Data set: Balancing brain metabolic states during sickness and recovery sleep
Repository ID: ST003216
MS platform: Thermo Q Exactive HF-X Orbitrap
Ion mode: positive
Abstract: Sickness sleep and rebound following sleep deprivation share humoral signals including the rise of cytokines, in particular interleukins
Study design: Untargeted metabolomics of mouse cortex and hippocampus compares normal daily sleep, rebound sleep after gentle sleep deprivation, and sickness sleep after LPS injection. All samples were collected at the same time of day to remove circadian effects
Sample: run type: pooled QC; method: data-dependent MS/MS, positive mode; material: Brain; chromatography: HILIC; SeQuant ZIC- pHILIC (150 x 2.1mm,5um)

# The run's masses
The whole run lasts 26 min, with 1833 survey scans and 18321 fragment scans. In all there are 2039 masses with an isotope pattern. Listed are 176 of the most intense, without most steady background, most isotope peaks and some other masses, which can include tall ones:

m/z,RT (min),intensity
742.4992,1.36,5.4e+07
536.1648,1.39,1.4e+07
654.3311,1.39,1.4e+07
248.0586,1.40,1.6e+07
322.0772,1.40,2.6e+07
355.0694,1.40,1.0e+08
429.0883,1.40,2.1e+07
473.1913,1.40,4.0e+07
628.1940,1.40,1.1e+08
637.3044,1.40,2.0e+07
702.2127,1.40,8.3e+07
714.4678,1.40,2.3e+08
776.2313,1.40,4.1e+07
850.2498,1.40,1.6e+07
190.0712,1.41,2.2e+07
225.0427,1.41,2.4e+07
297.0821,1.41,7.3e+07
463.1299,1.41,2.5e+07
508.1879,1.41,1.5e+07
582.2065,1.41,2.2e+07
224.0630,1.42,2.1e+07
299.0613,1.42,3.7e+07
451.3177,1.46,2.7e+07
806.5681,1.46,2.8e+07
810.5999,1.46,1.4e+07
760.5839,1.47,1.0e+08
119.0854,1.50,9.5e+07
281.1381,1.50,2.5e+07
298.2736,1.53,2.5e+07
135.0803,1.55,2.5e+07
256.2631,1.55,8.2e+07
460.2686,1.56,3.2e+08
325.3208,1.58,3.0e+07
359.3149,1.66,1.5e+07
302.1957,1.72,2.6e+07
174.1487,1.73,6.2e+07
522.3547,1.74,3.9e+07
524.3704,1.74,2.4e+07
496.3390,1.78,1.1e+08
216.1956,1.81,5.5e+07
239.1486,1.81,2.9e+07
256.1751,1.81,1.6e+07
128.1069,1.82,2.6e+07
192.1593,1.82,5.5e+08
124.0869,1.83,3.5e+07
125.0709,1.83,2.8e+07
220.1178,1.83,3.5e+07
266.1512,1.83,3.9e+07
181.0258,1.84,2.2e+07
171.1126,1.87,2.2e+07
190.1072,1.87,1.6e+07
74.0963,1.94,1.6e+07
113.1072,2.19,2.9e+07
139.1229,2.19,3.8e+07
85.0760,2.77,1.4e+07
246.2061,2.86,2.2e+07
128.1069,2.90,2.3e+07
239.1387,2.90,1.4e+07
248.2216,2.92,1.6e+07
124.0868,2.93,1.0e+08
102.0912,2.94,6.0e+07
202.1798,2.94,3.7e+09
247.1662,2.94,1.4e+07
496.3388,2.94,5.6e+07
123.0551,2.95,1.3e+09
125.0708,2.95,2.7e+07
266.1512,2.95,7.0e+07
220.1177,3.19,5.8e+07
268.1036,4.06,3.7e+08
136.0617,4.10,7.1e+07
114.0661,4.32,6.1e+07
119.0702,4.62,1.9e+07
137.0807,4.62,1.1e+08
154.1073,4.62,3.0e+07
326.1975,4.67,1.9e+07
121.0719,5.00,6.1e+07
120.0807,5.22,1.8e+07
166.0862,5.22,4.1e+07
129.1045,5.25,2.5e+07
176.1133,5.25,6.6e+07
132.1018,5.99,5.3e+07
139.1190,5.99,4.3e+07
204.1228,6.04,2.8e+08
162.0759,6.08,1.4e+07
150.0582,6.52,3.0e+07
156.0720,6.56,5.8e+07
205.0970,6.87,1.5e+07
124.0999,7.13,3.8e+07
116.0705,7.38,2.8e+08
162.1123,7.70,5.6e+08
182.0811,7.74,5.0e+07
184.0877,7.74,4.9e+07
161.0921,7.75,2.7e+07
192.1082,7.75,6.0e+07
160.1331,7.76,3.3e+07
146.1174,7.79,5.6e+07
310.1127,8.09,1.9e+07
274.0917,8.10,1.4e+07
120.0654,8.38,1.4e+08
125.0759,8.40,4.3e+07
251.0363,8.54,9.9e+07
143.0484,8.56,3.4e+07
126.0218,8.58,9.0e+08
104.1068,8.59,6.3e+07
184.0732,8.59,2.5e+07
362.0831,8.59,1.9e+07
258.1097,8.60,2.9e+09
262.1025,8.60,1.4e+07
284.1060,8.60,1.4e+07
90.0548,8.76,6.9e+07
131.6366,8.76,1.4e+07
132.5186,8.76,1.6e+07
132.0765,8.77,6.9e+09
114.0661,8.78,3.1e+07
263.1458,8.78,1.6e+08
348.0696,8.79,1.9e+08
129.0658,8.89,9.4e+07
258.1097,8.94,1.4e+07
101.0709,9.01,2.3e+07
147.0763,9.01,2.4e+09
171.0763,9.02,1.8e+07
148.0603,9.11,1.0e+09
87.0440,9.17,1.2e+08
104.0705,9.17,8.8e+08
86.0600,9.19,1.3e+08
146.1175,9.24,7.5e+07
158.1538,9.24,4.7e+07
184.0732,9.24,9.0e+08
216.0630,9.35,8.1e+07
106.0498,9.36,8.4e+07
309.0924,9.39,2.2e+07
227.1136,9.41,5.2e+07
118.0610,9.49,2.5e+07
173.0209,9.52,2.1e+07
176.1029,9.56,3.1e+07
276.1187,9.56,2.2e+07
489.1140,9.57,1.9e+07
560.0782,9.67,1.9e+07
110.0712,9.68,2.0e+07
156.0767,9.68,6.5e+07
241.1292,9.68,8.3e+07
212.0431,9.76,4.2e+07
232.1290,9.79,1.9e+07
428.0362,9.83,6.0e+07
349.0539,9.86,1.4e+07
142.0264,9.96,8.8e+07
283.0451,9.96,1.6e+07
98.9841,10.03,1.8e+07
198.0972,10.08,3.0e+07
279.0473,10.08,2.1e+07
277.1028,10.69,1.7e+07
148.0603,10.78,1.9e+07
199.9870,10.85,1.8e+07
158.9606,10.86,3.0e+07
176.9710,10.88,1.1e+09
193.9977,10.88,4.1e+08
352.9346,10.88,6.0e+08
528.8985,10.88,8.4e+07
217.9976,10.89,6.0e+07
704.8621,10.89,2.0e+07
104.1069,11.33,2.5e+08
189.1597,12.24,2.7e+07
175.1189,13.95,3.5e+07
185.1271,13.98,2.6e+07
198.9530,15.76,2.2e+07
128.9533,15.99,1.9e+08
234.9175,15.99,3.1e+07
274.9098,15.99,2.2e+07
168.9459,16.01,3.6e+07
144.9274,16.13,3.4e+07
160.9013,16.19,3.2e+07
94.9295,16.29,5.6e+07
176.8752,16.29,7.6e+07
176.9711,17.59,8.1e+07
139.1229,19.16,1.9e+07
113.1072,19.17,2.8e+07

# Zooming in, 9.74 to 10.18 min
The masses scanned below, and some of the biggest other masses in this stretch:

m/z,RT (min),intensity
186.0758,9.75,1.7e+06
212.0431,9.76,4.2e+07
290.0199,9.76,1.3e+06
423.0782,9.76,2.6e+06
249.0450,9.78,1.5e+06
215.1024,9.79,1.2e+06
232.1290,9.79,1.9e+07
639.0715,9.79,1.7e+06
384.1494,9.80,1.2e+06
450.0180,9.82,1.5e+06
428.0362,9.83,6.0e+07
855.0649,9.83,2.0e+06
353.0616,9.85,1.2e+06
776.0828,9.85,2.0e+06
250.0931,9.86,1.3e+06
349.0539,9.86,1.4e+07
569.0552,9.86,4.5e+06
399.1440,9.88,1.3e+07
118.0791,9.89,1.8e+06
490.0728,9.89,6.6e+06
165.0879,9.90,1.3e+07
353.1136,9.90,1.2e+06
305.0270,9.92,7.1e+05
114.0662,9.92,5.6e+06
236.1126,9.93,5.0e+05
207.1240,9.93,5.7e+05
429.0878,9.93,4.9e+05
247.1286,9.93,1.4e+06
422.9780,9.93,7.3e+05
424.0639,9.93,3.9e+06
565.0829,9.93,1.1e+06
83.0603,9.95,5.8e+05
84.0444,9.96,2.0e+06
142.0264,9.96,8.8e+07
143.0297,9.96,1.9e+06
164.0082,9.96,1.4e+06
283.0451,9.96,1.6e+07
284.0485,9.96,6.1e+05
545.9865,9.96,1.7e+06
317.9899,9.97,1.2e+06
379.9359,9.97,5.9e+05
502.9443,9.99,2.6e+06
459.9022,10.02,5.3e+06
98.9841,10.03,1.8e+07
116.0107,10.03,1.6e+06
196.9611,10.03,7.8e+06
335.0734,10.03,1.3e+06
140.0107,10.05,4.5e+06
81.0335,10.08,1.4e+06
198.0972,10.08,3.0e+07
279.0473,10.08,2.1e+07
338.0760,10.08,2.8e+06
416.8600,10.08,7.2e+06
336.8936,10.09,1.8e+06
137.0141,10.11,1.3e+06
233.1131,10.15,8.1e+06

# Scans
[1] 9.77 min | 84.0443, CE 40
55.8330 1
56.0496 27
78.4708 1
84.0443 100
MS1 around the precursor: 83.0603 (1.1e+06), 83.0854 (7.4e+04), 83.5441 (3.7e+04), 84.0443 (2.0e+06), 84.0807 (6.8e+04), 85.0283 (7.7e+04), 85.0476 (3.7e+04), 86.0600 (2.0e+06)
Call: Losses from the precursor: CO to 56.0496. Tentative composition C4H6NO+. Possibly formed in the source. Estimated probability 0.85.

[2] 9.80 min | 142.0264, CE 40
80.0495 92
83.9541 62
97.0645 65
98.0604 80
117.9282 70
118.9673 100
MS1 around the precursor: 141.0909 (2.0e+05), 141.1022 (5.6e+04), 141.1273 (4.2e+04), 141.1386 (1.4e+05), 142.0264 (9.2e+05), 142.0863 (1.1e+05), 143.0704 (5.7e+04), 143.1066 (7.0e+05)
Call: Tentative composition C2H9NO4P+. This ion alone may not settle the call.

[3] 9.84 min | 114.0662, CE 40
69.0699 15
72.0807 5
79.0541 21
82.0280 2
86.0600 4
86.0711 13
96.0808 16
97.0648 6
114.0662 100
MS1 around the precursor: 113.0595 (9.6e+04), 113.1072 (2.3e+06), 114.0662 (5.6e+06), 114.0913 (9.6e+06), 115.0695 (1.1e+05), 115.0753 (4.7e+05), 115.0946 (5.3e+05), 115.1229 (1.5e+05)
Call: Losses from the precursor: CO to 86.0711. The ion is C4H8N3O+. This ion alone may not settle the call. The spectrum may be mixed.

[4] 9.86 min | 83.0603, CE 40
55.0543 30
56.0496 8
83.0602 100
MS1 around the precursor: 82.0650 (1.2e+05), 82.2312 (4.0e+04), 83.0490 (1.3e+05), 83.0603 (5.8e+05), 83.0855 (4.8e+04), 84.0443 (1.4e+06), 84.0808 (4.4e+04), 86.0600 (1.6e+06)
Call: Losses from the precursor: HCN to 56.0496. Ion C4H7N2+, likely [M+H]+ of C4H6N2; structure open.

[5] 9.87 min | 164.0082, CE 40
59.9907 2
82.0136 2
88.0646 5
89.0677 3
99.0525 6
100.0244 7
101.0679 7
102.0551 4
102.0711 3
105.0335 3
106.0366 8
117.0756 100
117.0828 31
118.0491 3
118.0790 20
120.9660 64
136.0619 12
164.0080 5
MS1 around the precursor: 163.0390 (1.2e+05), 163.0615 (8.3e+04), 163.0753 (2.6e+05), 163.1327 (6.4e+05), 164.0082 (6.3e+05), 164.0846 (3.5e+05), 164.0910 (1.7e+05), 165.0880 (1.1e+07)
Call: The ion is C2H8NNaO4P+. Some main peaks are unassigned, so the spectrum may be mixed. The spectrum may be mixed.

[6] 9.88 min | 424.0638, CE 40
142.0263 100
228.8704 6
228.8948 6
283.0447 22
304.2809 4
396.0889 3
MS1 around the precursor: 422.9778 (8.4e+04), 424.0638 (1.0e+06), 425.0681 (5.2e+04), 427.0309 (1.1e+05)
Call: Losses from the precursor: C2H8NO4P to 283.0447. Tentative formulas, best first: C14H19NO12P+, score 0.65; C19H15NNaO9+, score 0.18; C25H14NO4S+, score 0.09. The first would be C14H18NO12P as [M+H]+.

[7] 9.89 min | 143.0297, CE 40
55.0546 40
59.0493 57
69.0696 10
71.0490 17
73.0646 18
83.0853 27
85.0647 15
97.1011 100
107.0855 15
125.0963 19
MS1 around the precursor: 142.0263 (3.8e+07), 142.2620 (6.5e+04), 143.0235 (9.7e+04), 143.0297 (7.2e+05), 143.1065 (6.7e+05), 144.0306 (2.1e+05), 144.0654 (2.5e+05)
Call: Low-mass fragments fit 71.0490 C4H7O+, 59.0493 C3H7O+, 55.0546 C4H7+. The spectrum may be mixed.

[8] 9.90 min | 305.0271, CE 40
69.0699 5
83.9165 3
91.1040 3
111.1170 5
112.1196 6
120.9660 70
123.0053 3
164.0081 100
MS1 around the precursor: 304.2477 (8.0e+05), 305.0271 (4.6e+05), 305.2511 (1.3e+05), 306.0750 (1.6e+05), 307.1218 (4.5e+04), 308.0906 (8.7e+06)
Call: Losses from the precursor: C2H8NO4P to 164.0081. [2M+Na]+ of C2H8NO4P, probably Ethanolamine phosphate, NCCOP(=O)(O)O. Estimated probability 0.84. Likely class: Organic phosphoric acids and derivatives. This ion alone may not settle the call.

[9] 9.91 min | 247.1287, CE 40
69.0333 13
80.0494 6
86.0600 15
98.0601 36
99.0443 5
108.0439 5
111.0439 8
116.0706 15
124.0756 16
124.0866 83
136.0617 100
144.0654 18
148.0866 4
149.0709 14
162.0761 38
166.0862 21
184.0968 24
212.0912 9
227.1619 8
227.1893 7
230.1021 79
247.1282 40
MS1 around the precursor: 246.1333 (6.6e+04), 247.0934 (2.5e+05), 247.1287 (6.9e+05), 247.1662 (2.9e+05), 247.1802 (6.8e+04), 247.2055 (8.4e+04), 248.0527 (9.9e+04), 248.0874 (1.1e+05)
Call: Losses from the precursor: NH3 to 230.1021. Tentative composition C10H19N2O5+. Estimated probability 0.51. The spectrum may be mixed.

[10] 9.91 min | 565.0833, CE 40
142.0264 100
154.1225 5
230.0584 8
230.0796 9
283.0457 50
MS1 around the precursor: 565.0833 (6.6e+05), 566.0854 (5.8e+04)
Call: Likely dTDP-D-glucose, Cc1cn(C2CC(O)C(COP(=O)(O)OP(=O)(O)OC3OC(CO)C(O)C(O)C3O)O2)c(=O)[nH]c1=O or a close isomer (C16H26N2O16P2, [M+H]+). Estimated probability 0.72.

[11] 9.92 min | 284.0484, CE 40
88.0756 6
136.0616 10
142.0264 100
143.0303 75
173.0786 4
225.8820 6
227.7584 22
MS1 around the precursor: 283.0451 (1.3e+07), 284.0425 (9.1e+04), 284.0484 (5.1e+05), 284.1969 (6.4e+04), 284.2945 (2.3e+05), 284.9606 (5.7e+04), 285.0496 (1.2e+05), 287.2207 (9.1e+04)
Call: Losses from the precursor: C2H8NO4P to 143.0303. Low-mass fragments fit 136.0616 C5H6N5+.

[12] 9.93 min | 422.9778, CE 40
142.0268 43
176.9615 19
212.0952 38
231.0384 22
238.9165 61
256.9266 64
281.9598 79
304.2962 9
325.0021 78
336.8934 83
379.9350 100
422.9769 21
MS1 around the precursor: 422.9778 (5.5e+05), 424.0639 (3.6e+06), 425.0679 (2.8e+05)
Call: Likely inorganic or metal-containing ion. Estimated probability 0.80.

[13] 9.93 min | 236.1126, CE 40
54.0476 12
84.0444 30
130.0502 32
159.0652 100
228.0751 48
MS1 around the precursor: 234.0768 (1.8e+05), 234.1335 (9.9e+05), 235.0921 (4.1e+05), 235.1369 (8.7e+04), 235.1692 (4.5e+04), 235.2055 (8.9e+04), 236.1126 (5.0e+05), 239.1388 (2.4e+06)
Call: The ion is C9H18NO6+. Estimated probability 1.00.

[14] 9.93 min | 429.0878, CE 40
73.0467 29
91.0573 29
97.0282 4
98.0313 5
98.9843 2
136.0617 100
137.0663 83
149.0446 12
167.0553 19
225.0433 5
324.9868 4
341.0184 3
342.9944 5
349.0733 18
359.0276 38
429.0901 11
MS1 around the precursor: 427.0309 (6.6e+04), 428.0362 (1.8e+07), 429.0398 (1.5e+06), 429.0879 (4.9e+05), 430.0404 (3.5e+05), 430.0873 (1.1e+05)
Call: Low-mass fragments fit 149.0446 C5H9O5+, 136.0617 C5H6N5+. Often a marker: 136.0617 (protonated adenine); isomers are possible. The spectrum may be mixed.

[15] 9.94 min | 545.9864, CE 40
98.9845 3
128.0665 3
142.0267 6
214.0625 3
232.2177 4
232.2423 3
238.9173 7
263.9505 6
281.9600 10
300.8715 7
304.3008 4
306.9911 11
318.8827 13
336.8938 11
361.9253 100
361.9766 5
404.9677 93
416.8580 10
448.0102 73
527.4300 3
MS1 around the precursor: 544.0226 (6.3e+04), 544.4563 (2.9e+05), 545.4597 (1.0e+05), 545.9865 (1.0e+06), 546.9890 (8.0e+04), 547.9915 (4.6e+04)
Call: Likely inorganic or metal-containing ion. Estimated probability 0.80.

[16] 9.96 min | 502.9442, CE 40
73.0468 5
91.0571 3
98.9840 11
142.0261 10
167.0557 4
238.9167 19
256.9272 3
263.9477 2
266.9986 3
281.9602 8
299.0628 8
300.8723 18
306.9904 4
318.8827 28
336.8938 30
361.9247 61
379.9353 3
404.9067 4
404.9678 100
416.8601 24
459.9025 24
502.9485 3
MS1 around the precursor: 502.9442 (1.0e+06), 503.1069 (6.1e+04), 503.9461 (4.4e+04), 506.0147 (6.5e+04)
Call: Likely inorganic or metal-containing ion. Estimated probability 0.80.

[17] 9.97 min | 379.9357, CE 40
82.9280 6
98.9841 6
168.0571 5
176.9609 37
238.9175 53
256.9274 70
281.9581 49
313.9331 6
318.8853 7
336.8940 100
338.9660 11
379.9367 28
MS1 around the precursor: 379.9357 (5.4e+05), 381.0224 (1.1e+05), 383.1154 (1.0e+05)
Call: Likely inorganic or metal-containing ion. Estimated probability 0.80.

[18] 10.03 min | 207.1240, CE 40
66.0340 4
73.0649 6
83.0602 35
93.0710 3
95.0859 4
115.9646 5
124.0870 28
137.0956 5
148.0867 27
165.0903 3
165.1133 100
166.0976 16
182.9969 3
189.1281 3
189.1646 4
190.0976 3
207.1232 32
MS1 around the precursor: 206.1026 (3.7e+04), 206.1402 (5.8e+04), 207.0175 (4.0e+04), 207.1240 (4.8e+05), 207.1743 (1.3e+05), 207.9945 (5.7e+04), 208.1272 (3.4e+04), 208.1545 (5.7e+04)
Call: The ion is C10H15N4O+. Estimated probability 0.95.

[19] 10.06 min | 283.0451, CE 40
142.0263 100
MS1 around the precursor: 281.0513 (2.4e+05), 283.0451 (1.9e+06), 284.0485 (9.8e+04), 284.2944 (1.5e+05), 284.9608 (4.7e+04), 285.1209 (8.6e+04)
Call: Elutes with scan 8, and together they fit one molecule, C2H8NO4P, as [2M+Na]+ there and [2M+H]+ here. Losses from the precursor: C2H8NO4P to 142.0263. [2M+H]+ of C2H8NO4P, probably Ethanolamine phosphate, NCCOP(=O)(O)O. Estimated probability 0.80. Likely class: Organic phosphoric acids and derivatives. This ion alone may not settle the call.

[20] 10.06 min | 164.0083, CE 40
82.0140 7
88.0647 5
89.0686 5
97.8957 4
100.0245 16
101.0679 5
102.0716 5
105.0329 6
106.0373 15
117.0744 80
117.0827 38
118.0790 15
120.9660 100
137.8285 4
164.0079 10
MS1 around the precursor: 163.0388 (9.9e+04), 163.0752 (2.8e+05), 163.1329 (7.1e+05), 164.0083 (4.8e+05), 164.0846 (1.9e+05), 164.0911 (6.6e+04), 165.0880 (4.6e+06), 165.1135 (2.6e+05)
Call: Appears at about the same time as scan 8, and together they fit one molecule, C2H8NO4P, as [2M+Na]+ there and [M+Na]+ here. [M+Na]+ of C2H8NO4P, probably Ethanolamine phosphate, NCCOP(=O)(O)O. Some main peaks are unassigned, so the spectrum may be mixed.

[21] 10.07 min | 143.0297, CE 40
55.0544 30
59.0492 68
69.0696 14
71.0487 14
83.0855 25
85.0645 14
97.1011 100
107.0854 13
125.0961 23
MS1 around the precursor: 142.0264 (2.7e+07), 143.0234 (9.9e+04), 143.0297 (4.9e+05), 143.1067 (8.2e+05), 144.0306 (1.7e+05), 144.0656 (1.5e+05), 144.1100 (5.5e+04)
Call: Tentative composition C2H9NO4P+. The selected precursor is its M+1 isotope peak. The spectrum may be mixed.

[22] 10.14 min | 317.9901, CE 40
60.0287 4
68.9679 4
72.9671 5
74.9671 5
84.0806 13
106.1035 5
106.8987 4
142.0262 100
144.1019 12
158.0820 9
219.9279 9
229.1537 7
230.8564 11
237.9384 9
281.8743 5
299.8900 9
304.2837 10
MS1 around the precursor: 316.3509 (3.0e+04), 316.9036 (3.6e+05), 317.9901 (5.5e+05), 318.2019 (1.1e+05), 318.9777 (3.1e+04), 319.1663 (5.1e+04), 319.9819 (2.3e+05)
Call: Low-mass fragments fit 84.0806 C5H10N+.

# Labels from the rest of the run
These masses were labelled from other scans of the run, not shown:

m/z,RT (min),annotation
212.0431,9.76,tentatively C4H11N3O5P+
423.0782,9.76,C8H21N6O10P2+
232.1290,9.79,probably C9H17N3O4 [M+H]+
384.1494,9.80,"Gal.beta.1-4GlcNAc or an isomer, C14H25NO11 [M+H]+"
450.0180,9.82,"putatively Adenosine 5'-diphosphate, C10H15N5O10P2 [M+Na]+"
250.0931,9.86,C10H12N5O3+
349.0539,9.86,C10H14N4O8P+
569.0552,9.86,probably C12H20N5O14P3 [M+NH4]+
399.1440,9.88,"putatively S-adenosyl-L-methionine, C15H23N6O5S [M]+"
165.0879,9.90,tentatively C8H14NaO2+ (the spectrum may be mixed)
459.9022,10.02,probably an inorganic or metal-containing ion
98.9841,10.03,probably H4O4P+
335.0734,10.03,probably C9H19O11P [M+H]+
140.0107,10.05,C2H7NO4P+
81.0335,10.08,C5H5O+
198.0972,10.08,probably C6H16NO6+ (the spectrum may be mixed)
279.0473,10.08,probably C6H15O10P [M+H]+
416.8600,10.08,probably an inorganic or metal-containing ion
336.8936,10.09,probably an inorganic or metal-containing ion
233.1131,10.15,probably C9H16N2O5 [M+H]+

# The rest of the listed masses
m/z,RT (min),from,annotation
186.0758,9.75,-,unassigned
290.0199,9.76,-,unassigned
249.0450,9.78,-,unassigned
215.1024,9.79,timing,probably [M+H-NH3]+ of the molecule that gives 232.1290 (C9H17N3O4)
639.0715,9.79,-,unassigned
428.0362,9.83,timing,probably [M+H]+ of the molecule that gives 450.0180 (putatively Adenosine 5'-diphosphate)
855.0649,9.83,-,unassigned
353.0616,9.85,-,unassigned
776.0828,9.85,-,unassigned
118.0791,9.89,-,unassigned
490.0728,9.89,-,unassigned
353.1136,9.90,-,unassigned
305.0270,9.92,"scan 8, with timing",probably [2M+Na]+ of the molecule that gives 164.0082 (likely Ethanolamine phosphate)
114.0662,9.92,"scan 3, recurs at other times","probably C4H8N3O+ (the spectrum may be mixed) (perhaps background, or a peak's tail)"
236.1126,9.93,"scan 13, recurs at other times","C9H18NO6+ (perhaps background, or a peak's tail)"
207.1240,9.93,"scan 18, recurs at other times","C10H15N4O+ (perhaps background, or a peak's tail)"
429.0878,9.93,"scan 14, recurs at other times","unassigned (perhaps background, or a peak's tail)"
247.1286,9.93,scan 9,tentatively C10H19N2O5+ (the spectrum may be mixed)
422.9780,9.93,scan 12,probably an inorganic or metal-containing ion
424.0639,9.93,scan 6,unassigned
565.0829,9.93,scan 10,"likely dTDP-D-glucose or an isomer, C16H26N2O16P2 [M+H]+"
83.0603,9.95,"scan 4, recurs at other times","probably C4H6N2 [M+H]+ (perhaps background, or a peak's tail)"
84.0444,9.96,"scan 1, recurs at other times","tentatively C4H6NO+ (perhaps background, or a peak's tail)"
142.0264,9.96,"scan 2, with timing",probably [M+H]+ of the molecule that gives 164.0082 (likely Ethanolamine phosphate)
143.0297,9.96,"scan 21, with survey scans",probably an isotope peak of 142.0264
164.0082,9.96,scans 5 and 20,"likely Ethanolamine phosphate, C2H8NO4P [M+Na]+ (the spectrum may be mixed)"
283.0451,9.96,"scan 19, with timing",probably [2M+H]+ of the molecule that gives 164.0082 (likely Ethanolamine phosphate)
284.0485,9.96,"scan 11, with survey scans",probably an isotope peak of 283.0451
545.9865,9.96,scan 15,probably an inorganic or metal-containing ion
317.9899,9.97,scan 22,unassigned
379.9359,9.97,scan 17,probably an inorganic or metal-containing ion
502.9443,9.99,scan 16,probably an inorganic or metal-containing ion
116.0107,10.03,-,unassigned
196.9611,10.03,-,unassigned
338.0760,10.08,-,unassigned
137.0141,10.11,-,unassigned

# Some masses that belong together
- At 9.79 min, 2 masses probably come from one molecule, C9H17N3O4: 232.1290 [M+H]+ and 215.1024 [M+H-NH3]+.
- At 9.82 min, 2 masses probably come from one molecule, putatively Adenosine 5'-diphosphate (C10H15N5O10P2): 450.0180 [M+Na]+ and 428.0362 [M+H]+.
- At 9.96 min, 4 masses probably come from one molecule, likely Ethanolamine phosphate (C2H8NO4P): 164.0082 [M+Na]+, 142.0264 [M+H]+, 283.0451 [2M+H]+ and 305.0270 [2M+Na]+.